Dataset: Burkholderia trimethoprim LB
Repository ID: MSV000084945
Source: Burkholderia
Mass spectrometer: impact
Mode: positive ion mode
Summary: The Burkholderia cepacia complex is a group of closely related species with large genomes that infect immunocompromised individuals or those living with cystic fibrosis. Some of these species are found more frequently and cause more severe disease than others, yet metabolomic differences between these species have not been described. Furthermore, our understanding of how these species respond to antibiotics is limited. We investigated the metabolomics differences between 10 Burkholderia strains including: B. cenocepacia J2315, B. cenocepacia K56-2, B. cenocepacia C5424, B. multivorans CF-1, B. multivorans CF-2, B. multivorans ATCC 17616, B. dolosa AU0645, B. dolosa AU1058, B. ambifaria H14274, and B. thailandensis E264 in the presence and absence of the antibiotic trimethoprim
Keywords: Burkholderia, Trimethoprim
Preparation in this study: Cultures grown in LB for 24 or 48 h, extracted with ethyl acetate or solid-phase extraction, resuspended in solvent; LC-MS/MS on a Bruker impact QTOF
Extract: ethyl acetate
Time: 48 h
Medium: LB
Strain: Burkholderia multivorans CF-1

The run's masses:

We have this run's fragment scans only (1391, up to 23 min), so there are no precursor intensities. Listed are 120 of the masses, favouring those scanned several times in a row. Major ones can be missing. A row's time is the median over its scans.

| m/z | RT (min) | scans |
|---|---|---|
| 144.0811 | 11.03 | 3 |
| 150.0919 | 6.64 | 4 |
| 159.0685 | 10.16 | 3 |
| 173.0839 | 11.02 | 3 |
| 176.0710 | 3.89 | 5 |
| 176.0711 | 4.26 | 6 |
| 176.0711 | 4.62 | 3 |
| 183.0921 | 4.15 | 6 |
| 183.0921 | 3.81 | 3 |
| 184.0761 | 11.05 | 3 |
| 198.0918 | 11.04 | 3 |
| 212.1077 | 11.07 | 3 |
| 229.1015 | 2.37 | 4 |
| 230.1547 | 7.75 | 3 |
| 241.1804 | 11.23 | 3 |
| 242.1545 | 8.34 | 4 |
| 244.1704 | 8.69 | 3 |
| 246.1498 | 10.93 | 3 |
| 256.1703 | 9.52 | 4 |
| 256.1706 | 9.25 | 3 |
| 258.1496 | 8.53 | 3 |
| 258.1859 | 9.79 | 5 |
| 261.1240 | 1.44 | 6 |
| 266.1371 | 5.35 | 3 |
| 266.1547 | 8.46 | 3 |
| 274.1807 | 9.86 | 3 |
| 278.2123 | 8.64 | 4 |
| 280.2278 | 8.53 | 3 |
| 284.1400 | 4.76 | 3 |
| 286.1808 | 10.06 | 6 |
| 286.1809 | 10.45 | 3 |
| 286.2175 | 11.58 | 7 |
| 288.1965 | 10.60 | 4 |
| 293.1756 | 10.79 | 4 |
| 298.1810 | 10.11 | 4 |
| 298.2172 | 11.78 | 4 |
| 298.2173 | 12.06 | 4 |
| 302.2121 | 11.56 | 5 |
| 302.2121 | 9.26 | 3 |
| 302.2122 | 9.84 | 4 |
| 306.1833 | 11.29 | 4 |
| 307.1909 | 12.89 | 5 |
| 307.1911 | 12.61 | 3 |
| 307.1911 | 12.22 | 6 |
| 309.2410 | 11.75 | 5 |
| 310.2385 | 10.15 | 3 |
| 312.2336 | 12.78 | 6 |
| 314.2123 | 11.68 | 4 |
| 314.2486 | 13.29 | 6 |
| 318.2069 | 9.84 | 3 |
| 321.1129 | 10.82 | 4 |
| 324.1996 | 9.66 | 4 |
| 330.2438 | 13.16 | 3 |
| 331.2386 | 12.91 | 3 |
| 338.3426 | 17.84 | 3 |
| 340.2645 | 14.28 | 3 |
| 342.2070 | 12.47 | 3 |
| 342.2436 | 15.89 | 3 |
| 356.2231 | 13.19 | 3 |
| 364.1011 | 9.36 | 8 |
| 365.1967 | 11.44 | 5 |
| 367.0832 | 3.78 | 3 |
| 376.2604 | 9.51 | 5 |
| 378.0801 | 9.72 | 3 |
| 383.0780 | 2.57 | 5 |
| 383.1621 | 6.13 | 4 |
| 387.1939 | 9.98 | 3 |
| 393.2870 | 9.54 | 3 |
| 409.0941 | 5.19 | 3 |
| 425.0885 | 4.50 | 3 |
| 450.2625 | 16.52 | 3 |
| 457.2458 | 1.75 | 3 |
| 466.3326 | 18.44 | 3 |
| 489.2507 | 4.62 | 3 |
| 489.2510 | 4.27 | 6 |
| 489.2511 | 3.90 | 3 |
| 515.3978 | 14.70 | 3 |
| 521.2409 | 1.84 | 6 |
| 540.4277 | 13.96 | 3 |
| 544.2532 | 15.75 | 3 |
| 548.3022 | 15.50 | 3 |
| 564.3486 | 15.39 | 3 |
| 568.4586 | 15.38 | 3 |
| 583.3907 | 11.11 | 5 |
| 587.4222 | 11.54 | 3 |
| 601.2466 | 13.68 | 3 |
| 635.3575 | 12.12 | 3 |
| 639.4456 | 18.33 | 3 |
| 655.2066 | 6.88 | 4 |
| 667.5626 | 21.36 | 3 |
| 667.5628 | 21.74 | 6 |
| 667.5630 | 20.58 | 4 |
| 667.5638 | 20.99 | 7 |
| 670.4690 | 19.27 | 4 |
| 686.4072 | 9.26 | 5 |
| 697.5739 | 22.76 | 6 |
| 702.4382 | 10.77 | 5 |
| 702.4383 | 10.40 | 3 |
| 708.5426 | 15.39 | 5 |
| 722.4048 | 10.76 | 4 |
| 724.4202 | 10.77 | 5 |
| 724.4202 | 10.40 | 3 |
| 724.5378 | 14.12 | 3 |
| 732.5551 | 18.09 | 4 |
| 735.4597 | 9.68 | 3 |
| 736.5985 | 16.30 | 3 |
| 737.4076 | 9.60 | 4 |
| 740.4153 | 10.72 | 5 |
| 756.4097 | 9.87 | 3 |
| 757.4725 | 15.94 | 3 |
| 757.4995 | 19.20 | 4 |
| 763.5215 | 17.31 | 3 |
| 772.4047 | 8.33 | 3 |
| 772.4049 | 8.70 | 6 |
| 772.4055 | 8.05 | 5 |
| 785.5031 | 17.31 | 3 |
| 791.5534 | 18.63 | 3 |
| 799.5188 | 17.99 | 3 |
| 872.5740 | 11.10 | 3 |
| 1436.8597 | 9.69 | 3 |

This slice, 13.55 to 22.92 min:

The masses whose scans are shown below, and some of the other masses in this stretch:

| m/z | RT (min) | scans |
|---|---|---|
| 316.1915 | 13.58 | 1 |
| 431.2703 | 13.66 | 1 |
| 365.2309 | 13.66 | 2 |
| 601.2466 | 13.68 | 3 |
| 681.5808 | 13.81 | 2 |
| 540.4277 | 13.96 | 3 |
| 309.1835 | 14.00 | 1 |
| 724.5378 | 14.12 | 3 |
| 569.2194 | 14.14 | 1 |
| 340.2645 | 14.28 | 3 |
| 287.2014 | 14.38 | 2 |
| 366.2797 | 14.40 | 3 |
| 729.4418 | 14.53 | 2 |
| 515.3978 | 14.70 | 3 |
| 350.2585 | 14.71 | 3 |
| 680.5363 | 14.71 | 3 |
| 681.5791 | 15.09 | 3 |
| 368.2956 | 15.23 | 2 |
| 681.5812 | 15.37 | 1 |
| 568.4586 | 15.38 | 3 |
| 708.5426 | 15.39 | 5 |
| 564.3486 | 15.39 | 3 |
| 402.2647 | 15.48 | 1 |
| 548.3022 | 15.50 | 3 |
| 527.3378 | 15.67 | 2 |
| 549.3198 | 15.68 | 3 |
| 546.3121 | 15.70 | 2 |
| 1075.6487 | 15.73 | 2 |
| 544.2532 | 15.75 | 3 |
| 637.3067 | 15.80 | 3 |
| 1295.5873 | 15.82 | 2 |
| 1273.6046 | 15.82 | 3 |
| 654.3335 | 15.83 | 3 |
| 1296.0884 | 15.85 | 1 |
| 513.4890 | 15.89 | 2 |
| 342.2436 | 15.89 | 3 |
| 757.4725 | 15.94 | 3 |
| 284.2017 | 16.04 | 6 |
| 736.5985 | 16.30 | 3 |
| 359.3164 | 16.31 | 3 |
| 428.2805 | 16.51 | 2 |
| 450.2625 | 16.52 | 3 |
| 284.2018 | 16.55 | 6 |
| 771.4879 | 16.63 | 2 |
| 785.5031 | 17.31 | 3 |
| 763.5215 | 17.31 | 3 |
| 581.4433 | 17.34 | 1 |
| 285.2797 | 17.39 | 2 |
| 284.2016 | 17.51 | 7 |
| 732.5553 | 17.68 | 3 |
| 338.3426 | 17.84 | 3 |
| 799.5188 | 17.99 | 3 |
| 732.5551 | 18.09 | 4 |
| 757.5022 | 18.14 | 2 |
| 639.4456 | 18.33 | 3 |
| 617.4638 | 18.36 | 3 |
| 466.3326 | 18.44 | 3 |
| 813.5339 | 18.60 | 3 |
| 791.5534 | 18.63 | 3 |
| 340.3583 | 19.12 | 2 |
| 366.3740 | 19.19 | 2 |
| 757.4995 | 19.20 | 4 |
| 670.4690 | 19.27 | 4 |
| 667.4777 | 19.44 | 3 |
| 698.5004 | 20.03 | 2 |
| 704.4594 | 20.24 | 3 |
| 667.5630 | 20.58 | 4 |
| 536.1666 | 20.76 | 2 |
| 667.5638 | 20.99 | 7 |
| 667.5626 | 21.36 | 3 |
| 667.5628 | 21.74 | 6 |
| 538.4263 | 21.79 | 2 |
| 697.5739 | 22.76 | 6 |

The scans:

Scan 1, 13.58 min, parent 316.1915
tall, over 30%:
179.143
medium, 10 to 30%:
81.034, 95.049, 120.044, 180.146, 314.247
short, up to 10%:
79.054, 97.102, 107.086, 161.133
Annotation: C19H26NO3+; most likely C19H25NO3 as [M+H]+. No structure assigned. Estimated probability 0.88.
Peak assignments: 179.143: C12H19O+ loss of C7H7NO2 | 161.133: C12H17+ loss of C7H9NO3 | 120.044: C7H6NO+ loss of C12H20O2 | 107.086: C8H11+ | 97.102: C7H13+ | 95.049: C6H7O+ | 81.034: C5H5O+ | 79.054: C6H7+

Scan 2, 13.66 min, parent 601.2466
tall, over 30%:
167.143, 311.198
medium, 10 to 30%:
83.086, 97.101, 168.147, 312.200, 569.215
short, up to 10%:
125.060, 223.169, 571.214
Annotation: By mass alone: 167.143 C11H19O+, 125.060 C7H9O2+, 97.101 C7H13+, 83.086 C6H11+.

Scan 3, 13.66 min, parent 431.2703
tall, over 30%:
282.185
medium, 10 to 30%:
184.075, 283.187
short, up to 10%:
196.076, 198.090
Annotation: Tentative composition C28H35N2O2+. Estimated probability 0.68.
Peak assignments: 282.185: C19H24NO+ loss of C9H11NO | 184.075: C12H10NO+

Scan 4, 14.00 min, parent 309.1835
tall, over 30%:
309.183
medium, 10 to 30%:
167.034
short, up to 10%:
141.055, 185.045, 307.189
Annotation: Tentative composition C19H26NaO2+. Another ion of the same compound would help confirm this.

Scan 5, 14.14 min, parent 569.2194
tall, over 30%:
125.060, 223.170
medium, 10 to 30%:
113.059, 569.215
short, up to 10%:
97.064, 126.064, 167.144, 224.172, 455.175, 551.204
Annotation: Formula candidates: C22H37N2O15+, score 0.24. By mass alone: 125.060 C7H9O2+.

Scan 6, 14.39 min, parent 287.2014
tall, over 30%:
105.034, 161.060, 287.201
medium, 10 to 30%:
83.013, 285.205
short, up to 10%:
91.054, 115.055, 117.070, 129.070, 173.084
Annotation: C19H27O2+; most likely C19H26O2 as [M+H]+. No structure assigned. Estimated probability 0.83.
Peak assignments: 287.201: C19H27O2+ (precursor) | 161.060: C10H9O2+ loss of C9H18 | 129.070: C10H9+ loss of C9H18O2 | 117.070: C9H9+ loss of C10H18O2 | 115.055: C9H7+ loss of C10H20O2 | 105.034: C7H5O+ loss of C12H22O | 91.054: C7H7+ loss of C12H20O2 | 83.013: C4H3O2+

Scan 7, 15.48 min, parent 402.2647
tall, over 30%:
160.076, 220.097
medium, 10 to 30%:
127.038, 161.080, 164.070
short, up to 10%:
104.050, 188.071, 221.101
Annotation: Tentative composition C24H36NO4+. Estimated probability 0.73.
Peak assignments: 220.097: C12H14NO3+ loss of C12H22O | 188.071: C11H10NO2+ | 164.070: C9H10NO2+ | 160.076: C10H10NO+ | 127.038: C6H7O3+ | 104.050: C7H6N+

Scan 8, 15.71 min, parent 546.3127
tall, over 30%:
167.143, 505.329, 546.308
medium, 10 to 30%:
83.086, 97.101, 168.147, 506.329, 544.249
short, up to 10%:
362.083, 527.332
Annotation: By mass alone: 167.143 C11H19O+, 97.101 C7H13+, 83.086 C6H11+.

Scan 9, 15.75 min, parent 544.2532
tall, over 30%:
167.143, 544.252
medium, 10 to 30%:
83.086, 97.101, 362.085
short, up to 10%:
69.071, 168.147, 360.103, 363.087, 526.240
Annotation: By mass alone: 167.143 C11H19O+, 97.101 C7H13+, 83.086 C6H11+.

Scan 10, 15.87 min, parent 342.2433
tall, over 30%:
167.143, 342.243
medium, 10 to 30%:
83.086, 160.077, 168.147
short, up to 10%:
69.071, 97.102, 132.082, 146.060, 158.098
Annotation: C22H32NO2+; most likely C22H31NO2 as [M+H]+. No structure assigned. Estimated probability 0.72.
Peak assignments: 342.243: C22H32NO2+ (precursor) | 167.143: C11H19O+ loss of C11H13NO | 160.077: C10H10NO+ loss of C12H22O | 158.098: C11H12N+ loss of C11H20O2 | 146.060: C9H8NO+ loss of C13H24O | 132.082: C9H10N+ | 97.102: C7H13+ | 83.086: C6H11+ | 69.071: C5H9+

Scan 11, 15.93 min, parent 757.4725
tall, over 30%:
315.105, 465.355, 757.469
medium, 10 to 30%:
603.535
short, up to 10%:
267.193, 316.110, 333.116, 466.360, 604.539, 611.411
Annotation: C38H70NaO13+; most likely C38H70O13 as [M+Na]+. No structure assigned. A better scan would help confirm this. Estimated probability 0.92.
Peak assignments: 757.469: C38H70NaO13+ (precursor) | 611.411: C32H60NaO9+ loss of C6H10O4 | 465.355: C26H50NaO5+ | 333.116: C12H22NaO9+ | 315.105: C12H20NaO8+ | 267.193: C14H28NaO3+
Possible structures for C38H70O13 [M+Na]+ (probability): CCCCCCCCCCCC(CC(=O)OC(CCCCCCCCC)CC(=O)O)OC1OC(C)C(O)C(O)C1OC1OC(C)C(O)C(O)C1O (in silico), p=0.19 | none of these, p=0.81

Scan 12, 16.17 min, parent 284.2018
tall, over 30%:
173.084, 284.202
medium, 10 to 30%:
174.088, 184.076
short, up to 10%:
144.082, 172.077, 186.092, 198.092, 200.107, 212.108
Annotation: Tentatively 3-methyl-2-[(E)-non-2-enyl]-1H-quinolin-4-one, CCCCCCC=CCc1[nH]c2ccccc2c(=O)c1C (C19H25NO, [M+H]+). Estimated probability 0.62. Likely class: Quinolines and derivatives.
Peak assignments: 284.202: C19H26NO+ (precursor) | 200.107: C13H14NO+ loss of C6H12 | 198.092: C13H12NO+ loss of C6H14 | 186.092: C12H12NO+ loss of C7H14 | 184.076: C12H10NO+ loss of C7H16 | 173.084: C11H11NO+• | 144.082: C10H10N+ loss of C9H16O
Possible structures for C19H25NO [M+H]+ (probability): 3-methyl-2-[(E)-non-2-enyl]-1H-quinolin-4-one, CCCCCCC=CCc1[nH]c2ccccc2c(=O)c1C, p=0.62 | 2-methyl-3-[(Z)-non-2-enyl]-1H-quinolin-4-one, CCCCCCC=CCc1c(C)[nH]c2ccccc2c1=O, p=0.06 | none of these, p=0.32

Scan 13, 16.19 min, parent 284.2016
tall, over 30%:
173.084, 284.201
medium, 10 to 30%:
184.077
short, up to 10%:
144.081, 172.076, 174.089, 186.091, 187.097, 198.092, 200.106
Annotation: Tentatively 3-methyl-2-[(E)-non-2-enyl]-1H-quinolin-4-one, CCCCCCC=CCc1[nH]c2ccccc2c(=O)c1C (C19H25NO, [M+H]+). Estimated probability 0.62.
Peak assignments: 284.201: C19H26NO+ (precursor) | 200.106: C13H14NO+ loss of C6H12 | 198.092: C13H12NO+ loss of C6H14 | 186.091: C12H12NO+ loss of C7H14 | 184.077: C12H10NO+ loss of C7H16 | 173.084: C11H11NO+• | 172.076: C11H10NO+ loss of C8H16 | 144.081: C10H10N+ loss of C9H16O
Possible structures for C19H25NO [M+H]+ (probability): 3-methyl-2-[(E)-non-2-enyl]-1H-quinolin-4-one, CCCCCCC=CCc1[nH]c2ccccc2c(=O)c1C, p=0.62 | 2-methyl-3-[(Z)-non-2-enyl]-1H-quinolin-4-one, CCCCCCC=CCc1c(C)[nH]c2ccccc2c1=O, p=0.06 | none of these, p=0.32

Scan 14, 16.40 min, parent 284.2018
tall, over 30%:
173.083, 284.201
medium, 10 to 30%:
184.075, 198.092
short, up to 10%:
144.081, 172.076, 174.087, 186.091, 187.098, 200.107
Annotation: Tentatively 3-methyl-2-[(E)-non-2-enyl]-1H-quinolin-4-one, CCCCCCC=CCc1[nH]c2ccccc2c(=O)c1C (C19H25NO, [M+H]+). Estimated probability 0.62. Likely class: Quinolines and derivatives.
Peak assignments: 284.201: C19H26NO+ (precursor) | 200.107: C13H14NO+ loss of C6H12 | 198.092: C13H12NO+ loss of C6H14 | 186.091: C12H12NO+ loss of C7H14 | 184.075: C12H10NO+ loss of C7H16 | 173.083: C11H11NO+• | 172.076: C11H10NO+ loss of C8H16 | 144.081: C10H10N+ loss of C9H16O
Possible structures for C19H25NO [M+H]+ (probability): 3-methyl-2-[(E)-non-2-enyl]-1H-quinolin-4-one, CCCCCCC=CCc1[nH]c2ccccc2c(=O)c1C, p=0.62 | 2-methyl-3-[(Z)-non-2-enyl]-1H-quinolin-4-one, CCCCCCC=CCc1c(C)[nH]c2ccccc2c1=O, p=0.06 | none of these, p=0.32

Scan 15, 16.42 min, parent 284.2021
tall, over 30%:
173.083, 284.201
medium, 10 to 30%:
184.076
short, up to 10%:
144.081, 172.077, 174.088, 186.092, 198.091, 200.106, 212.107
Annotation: Tentatively 3-methyl-2-[(E)-non-2-enyl]-1H-quinolin-4-one, CCCCCCC=CCc1[nH]c2ccccc2c(=O)c1C (C19H25NO, [M+H]+). Estimated probability 0.62. Likely class: Quinolines and derivatives.
Peak assignments: 284.201: C19H26NO+ (precursor) | 212.107: C14H14NO+ loss of C5H12 | 200.106: C13H14NO+ loss of C6H12 | 198.091: C13H12NO+ loss of C6H14 | 186.092: C12H12NO+ loss of C7H14 | 184.076: C12H10NO+ loss of C7H16 | 173.083: C11H11NO+• | 144.081: C10H10N+ loss of C9H16O
Possible structures for C19H25NO [M+H]+ (probability): 3-methyl-2-[(E)-non-2-enyl]-1H-quinolin-4-one, CCCCCCC=CCc1[nH]c2ccccc2c(=O)c1C, p=0.62 | 2-methyl-3-[(Z)-non-2-enyl]-1H-quinolin-4-one, CCCCCCC=CCc1c(C)[nH]c2ccccc2c1=O, p=0.06 | none of these, p=0.32

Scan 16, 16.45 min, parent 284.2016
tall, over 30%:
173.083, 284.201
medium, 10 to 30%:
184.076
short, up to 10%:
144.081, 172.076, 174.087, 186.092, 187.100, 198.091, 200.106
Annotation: Tentatively 3-methyl-2-[(E)-non-2-enyl]-1H-quinolin-4-one, CCCCCCC=CCc1[nH]c2ccccc2c(=O)c1C (C19H25NO, [M+H]+). Estimated probability 0.62. Likely class: Quinolines and derivatives.
Peak assignments: 284.201: C19H26NO+ (precursor) | 200.106: C13H14NO+ loss of C6H12 | 198.091: C13H12NO+ loss of C6H14 | 186.092: C12H12NO+ loss of C7H14 | 184.076: C12H10NO+ loss of C7H16 | 173.083: C11H11NO+• | 172.076: C11H10NO+ loss of C8H16 | 144.081: C10H10N+ loss of C9H16O
Possible structures for C19H25NO [M+H]+ (probability): 3-methyl-2-[(E)-non-2-enyl]-1H-quinolin-4-one, CCCCCCC=CCc1[nH]c2ccccc2c(=O)c1C, p=0.62 | 2-methyl-3-[(Z)-non-2-enyl]-1H-quinolin-4-one, CCCCCCC=CCc1c(C)[nH]c2ccccc2c1=O, p=0.06 | none of these, p=0.32

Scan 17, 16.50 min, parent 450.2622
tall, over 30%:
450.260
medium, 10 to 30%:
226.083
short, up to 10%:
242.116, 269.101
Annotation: Tentative composition C26H37NNaO4+. Estimated probability 0.59.
Peak assignments: 450.260: C26H37NNaO4+ (precursor) | 242.116: C13H17NNaO2+ | 226.083: C12H13NNaO2+
Possible structures for C26H37NO4 [M+Na]+ (probability): CCOc1cc2c(cc1OCC)C(Cc1ccc(OC(C)C)c(OC(C)C)c1)NCC2, p=0.35 | none of these, p=0.65

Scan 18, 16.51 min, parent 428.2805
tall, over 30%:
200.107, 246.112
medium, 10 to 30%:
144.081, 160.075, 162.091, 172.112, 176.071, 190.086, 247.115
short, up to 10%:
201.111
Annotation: By mass alone: 172.112 C12H14N+, 162.091 C10H12NO+, 160.075 C10H10NO+, 144.081 C10H10N+.

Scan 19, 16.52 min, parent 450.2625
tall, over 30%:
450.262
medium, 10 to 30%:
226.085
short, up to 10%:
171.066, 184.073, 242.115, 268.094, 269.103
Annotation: Formula candidates: C21H41NO7P+, score 0.69. Top candidate: [M+H]+ of C21H40NO7P. Assuming C21H41NO7P+: fragments: 268.094 C9H19NO6P+, 242.115 C8H21NO5P+, 226.085 C7H17NO5P+, 184.073 C5H15NO4P+, 171.066 C8H11O4+.

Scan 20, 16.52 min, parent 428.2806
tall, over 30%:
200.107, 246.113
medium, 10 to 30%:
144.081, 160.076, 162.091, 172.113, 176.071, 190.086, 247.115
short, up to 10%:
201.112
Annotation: Formula candidates: C26H38NO4+, score 0.86. Top candidate: [M+H]+ of C26H37NO4. Assuming C26H38NO4+: fragment formulas: 246.113 C14H16NO3+, 200.107 C13H14NO+, 190.086 C11H12NO2+, 176.071 C10H10NO2+, 172.113 C12H14N+, 162.091 C10H12NO+, 160.076 C10H10NO+, 144.081 C10H10N+.

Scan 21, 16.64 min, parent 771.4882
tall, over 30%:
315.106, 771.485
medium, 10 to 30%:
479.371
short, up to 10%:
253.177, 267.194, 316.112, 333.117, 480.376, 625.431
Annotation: C39H72NaO13+; most likely C39H72O13 as [M+Na]+. No structure assigned. Estimated probability 0.84.
Peak assignments: 771.485: C39H72NaO13+ (precursor) | 479.371: C27H52NaO5+ | 333.117: C14H21O9+ | 315.106: C12H20NaO8+ | 267.194: C14H28NaO3+
Possible structures for C39H72O13 [M+Na]+ (probability): CCCCCCCCCCCC(CC(=O)OC(CCCCCCCCCC)CC(=O)O)OC1OC(C)C(O)C(O)C1OC1OC(C)C(O)C(O)C1O (in silico), p=0.13 | CCCCCCCCCCCC(CC(=O)O)OC(=O)CC(CCCCCCCCCC)OC1OC(C)C(O)C(O)C1OC1OC(C)C(O)C(O)C1O (in silico), p=0.04 | none of these, p=0.83

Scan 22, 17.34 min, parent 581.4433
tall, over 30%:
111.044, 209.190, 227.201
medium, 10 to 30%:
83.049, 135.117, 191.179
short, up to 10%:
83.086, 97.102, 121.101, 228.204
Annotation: Formula candidates: C34H61O7+, score 0.88. Top candidate: [M+H]+ of C34H60O7. Assuming C34H61O7+: peaks explained: 227.201 C14H27O2+, 209.190 C14H25O+, 191.179 C14H23+, 135.117 C10H15+, 121.101 C9H13+, 111.044 C6H7O2+, 97.102 C7H13+, 83.086 C6H11+, 83.049 C5H7O+.

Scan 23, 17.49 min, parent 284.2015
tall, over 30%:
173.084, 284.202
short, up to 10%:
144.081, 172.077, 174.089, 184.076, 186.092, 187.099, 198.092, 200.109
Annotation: Tentatively 3-methyl-2-[(E)-non-2-enyl]-1H-quinolin-4-one, CCCCCCC=CCc1[nH]c2ccccc2c(=O)c1C (C19H25NO, [M+H]+). Estimated probability 0.62. Likely class: Quinolines and derivatives.
Peak assignments: 284.202: C19H26NO+ (precursor) | 198.092: C13H12NO+ loss of C6H14 | 186.092: C12H12NO+ loss of C7H14 | 184.076: C12H10NO+ loss of C7H16 | 173.084: C11H11NO+• | 144.081: C10H10N+ loss of C9H16O
Possible structures for C19H25NO [M+H]+ (probability): 3-methyl-2-[(E)-non-2-enyl]-1H-quinolin-4-one, CCCCCCC=CCc1[nH]c2ccccc2c(=O)c1C, p=0.62 | 2-methyl-3-[(Z)-non-2-enyl]-1H-quinolin-4-one, CCCCCCC=CCc1c(C)[nH]c2ccccc2c1=O, p=0.06 | none of these, p=0.32

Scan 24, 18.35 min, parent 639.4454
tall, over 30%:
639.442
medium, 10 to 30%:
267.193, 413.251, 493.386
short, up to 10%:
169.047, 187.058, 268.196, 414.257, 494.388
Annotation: [M+Na]+ of C34H64O9; a weak lead is CCCCCCCCCCCC(CC(=O)O)OC(=O)CC(CCCCCCCCCCC)OC1OC(C)C(O)C(O)C1O or something close to it. Estimated probability 0.60.
Peak assignments: 639.442: C34H64NaO9+ (precursor) | 493.386: C28H54NaO5+ loss of C6H10O4 | 413.251: C20H38NaO7+ | 267.193: C14H28NaO3+ | 187.058: C6H12NaO5+ | 169.047: C6H10NaO4+

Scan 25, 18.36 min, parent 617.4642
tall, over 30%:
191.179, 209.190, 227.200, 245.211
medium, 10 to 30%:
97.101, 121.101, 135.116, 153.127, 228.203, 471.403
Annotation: Elutes with scan 24, and the two masses fit one molecule, C34H64O9, as [M+Na]+ there and [M+H]+ here. That would make the ion C34H65O9+.
Peak assignments: 245.211: C14H29O3+ | 227.200: C14H27O2+ | 209.190: C14H25O+ | 191.179: C14H23+ | 153.127: C10H17O+ | 135.116: C10H15+ | 121.101: C9H13+ | 97.101: C7H13+
Possible structures for C34H64O9 [M+H]+ (probability): CCCCCCCCCCCC(CC(=O)O)OC(=O)CC(CCCCCCCCCCC)OC1OC(C)C(O)C(O)C1O, p=0.44 | none of these, p=0.56

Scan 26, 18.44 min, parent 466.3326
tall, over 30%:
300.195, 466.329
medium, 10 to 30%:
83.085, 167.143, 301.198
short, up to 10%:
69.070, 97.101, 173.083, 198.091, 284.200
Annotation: Formula candidates: C30H44NO3+, score 0.76. Top candidate: [M+H]+ of C30H43NO3. Assuming C30H44NO3+: assigned ions: 300.195 C19H26NO2+, 284.200 C19H26NO+, 198.091 C13H12NO+, 167.143 C11H19O+, 97.101 C7H13+, 83.085 C6H11+, 69.070 C5H9+.

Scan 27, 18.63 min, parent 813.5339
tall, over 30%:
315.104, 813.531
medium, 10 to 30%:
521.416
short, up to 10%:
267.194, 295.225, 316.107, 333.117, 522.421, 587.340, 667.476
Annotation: C42H78NaO13+; most likely C42H78O13 as [M+Na]+. No structure assigned.

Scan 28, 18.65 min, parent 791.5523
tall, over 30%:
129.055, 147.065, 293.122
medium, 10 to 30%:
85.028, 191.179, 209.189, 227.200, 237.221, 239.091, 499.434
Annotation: Elutes with scan 27, and the two masses fit one molecule, C42H78O13, as [M+Na]+ there and [M+H]+ here. The ion is then C42H79O13+.
Peak assignments: 239.091: C12H15O5+ | 237.221: C16H29O+ | 227.200: C14H27O2+ | 209.189: C14H25O+ | 191.179: C14H23+ | 147.065: C6H11O4+ | 129.055: C6H9O3+ | 85.028: C4H5O2+
Possible structures for C42H78O13 [M+H]+ (probability): CCCCCCCCCCCCCC(CC(=O)O)OC(=O)CC(CCCCCCCCCCC)OC1OC(C)C(O)C(O)C1OC1OC(C)C(O)C(O)C1O (in silico), p=0.09 | CCCCCCCCCCCCCC(CC(=O)OC(CCCCCCCCCCC)CC(=O)O)OC1OC(C)C(O)C(O)C1OC1OC(C)C(O)C(O)C1O (in silico), p=0.03 | none of these, p=0.88

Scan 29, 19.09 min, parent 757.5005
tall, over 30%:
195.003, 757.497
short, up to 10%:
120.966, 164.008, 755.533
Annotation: C39H75NaO10P+; most likely C39H75O10P as [M+Na]+. No structure assigned. Estimated probability 0.94. Likely class: Glycerophospholipids.
Peak assignments: 757.497: C39H75NaO10P+ (precursor) | 195.003: C3H9NaO6P+

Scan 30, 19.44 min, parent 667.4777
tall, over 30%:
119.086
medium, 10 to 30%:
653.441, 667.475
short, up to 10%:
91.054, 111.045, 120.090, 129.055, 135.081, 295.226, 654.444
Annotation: C36H68NaO9+; most likely C36H68O9 as [M+Na]+. No structure assigned. Estimated probability 0.98.
Peak assignments: 667.475: C36H68NaO9+ (precursor) | 129.055: C6H9O3+ | 119.086: C9H11+
Possible structures for C36H68O9 [M+Na]+ (probability): CCCCCCCCCCCCCC(CC(=O)OC(CCCCCCCCCCC)CC(=O)O)OC1OC(C)C(O)C(O)C1O (in silico), p=0.14 | CCCCCCCCCCCCCCCC(=O)OCC(COC1OC(C)C(O)C(O)C1O)OC(=O)CCCCCCCCCC, p=0.05 | CCCCCCCCCCCCCC(CC(=O)O)OC(=O)CC(CCCCCCCCCCC)OC1OC(C)C(O)C(O)C1O (in silico), p=0.04 | none of these, p=0.77

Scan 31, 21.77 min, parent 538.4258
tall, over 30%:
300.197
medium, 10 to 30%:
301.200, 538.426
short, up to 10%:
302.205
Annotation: Tentative composition C35H56NO3+. Estimated probability 0.67.
Peak assignments: 538.426: C35H56NO3+ (precursor) | 300.197: C19H26NO2+

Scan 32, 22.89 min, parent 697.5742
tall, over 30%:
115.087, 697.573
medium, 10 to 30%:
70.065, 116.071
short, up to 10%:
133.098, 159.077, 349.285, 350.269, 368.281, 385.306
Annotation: C40H77N2O7+; most likely C40H76N2O7 as [M+H]+. No structure assigned. Estimated probability 0.97.
Peak assignments: 697.573: C40H77N2O7+ (precursor) | 385.306: C21H41N2O4+ | 368.281: C21H38NO4+ | 350.269: C21H36NO3+ | 349.285: C21H37N2O2+ | 159.077: C6H11N2O3+ | 133.098: C5H13N2O2+ | 116.071: C5H10NO2+ | 115.087: C5H11N2O+ | 70.065: C4H8N+

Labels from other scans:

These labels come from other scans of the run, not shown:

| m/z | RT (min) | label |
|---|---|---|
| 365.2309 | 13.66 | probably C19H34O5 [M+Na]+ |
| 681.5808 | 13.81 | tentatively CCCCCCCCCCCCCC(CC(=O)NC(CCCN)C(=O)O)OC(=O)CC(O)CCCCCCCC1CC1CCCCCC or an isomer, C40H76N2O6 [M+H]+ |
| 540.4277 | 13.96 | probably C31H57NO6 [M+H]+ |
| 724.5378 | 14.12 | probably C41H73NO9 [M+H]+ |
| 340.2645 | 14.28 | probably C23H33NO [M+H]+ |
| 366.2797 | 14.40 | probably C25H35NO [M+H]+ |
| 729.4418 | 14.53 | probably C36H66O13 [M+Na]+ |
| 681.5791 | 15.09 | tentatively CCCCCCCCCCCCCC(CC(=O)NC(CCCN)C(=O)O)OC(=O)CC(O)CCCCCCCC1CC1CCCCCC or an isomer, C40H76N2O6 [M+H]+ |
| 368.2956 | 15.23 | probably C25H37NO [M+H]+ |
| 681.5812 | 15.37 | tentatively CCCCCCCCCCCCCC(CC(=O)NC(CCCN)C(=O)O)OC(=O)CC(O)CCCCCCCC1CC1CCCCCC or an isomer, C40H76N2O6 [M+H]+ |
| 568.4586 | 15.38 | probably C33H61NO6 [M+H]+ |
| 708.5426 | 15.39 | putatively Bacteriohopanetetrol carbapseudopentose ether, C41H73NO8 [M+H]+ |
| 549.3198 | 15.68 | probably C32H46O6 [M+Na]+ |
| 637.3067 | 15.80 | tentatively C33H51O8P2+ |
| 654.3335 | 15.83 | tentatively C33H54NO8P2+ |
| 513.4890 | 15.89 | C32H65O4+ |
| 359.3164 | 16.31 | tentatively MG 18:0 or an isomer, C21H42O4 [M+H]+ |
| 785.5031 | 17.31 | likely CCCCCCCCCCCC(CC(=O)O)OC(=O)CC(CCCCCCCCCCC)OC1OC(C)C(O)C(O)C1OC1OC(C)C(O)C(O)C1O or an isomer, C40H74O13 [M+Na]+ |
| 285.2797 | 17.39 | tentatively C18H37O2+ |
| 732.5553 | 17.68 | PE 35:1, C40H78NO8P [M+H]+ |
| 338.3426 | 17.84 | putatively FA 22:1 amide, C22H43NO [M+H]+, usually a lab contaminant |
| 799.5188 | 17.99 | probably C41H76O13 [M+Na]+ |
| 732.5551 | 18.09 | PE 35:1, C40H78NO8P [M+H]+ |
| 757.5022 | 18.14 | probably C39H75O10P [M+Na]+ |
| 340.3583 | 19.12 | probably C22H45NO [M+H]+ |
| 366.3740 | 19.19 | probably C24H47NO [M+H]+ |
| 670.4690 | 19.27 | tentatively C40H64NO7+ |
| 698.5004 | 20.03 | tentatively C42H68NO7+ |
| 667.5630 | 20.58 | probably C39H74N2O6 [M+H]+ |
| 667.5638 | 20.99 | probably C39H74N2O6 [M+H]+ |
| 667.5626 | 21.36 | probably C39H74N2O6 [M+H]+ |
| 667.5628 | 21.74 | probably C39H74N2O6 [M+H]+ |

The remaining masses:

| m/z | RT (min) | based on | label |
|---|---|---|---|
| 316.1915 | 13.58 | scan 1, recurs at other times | probably C19H25NO3 [M+H]+ (perhaps background, or a peak's tail) |
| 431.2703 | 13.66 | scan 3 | tentatively C28H35N2O2+ |
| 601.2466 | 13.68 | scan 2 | unlabelled |
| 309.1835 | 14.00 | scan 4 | tentatively C19H26NaO2+ |
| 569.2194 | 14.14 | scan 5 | unlabelled |
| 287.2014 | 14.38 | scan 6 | probably C19H26O2 [M+H]+ |
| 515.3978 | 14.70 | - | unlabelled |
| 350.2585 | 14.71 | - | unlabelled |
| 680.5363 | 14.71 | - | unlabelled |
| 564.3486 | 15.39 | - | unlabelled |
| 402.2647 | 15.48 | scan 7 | tentatively C24H36NO4+ |
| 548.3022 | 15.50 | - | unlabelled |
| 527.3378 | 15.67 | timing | probably [M+H]+ of the molecule that gives 549.3198 (C32H46O6) |
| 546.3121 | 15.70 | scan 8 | unlabelled |
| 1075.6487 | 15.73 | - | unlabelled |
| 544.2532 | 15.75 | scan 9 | unlabelled |
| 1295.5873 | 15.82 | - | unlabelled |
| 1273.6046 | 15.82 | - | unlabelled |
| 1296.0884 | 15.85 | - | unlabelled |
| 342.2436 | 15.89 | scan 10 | probably C22H31NO2 [M+H]+ |
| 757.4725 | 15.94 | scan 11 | probably C38H70O13 [M+Na]+ |
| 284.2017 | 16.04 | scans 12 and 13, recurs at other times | tentatively 3-methyl-2-[(E)-non-2-enyl]-1H-quinolin-4-one, C19H25NO [M+H]+ (perhaps background, or a peak's tail) |
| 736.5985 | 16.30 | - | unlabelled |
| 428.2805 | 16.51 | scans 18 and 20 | unlabelled |
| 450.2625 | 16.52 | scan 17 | tentatively C26H37NNaO4+ |
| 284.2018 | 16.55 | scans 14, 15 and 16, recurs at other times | tentatively 3-methyl-2-[(E)-non-2-enyl]-1H-quinolin-4-one, C19H25NO [M+H]+ (perhaps background, or a peak's tail) |
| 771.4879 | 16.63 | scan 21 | probably C39H72O13 [M+Na]+ |
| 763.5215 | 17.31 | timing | probably [M+H]+ of the molecule that gives 785.5031 (C40H74O13) |
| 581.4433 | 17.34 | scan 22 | unlabelled |
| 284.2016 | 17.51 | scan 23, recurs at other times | tentatively 3-methyl-2-[(E)-non-2-enyl]-1H-quinolin-4-one, C19H25NO [M+H]+ (perhaps background, or a peak's tail) |
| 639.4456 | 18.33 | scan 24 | tentatively CCCCCCCCCCCC(CC(=O)O)OC(=O)CC(CCCCCCCCCCC)OC1OC(C)C(O)C(O)C1O or an isomer, C34H64O9 [M+Na]+ |
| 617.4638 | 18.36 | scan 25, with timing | probably [M+H]+ of the molecule that gives 639.4456 (C34H64O9) |
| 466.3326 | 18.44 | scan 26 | unlabelled |
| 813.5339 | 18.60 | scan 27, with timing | probably [M+Na]+ of the molecule that gives 791.5534 (C42H78O13) |
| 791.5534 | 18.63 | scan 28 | probably C42H78O13 [M+H]+ |
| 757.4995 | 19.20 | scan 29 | probably C39H75O10P [M+Na]+ |
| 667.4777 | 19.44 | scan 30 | probably C36H68O9 [M+Na]+ |
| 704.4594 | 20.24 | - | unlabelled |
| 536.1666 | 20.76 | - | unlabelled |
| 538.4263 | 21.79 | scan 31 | tentatively C35H56NO3+ |
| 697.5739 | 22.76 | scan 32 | probably C40H76N2O7 [M+H]+ |

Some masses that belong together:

- At 15.68 min, 2 masses probably come from one molecule, C32H46O6: 549.3198 [M+Na]+ and 527.3378 [M+H]+.
- At 17.31 min, 2 masses probably come from one molecule, likely CCCCCCCCCCCC(CC(=O)O)OC(=O)CC(CCCCCCCCCCC)OC1OC(C)C(O)C(O)C1OC1OC(C)C(O)C(O)C1O or an isomer (C40H74O13): 785.5031 [M+Na]+ and 763.5215 [M+H]+.
- At 18.33 min, 2 masses probably come from one molecule, tentatively CCCCCCCCCCCC(CC(=O)O)OC(=O)CC(CCCCCCCCCCC)OC1OC(C)C(O)C(O)C1O or an isomer (C34H64O9): 639.4456 [M+Na]+ and 617.4638 [M+H]+.
- At 18.63 min, 2 masses probably come from one molecule, C42H78O13: 791.5534 [M+H]+ and 813.5339 [M+Na]+.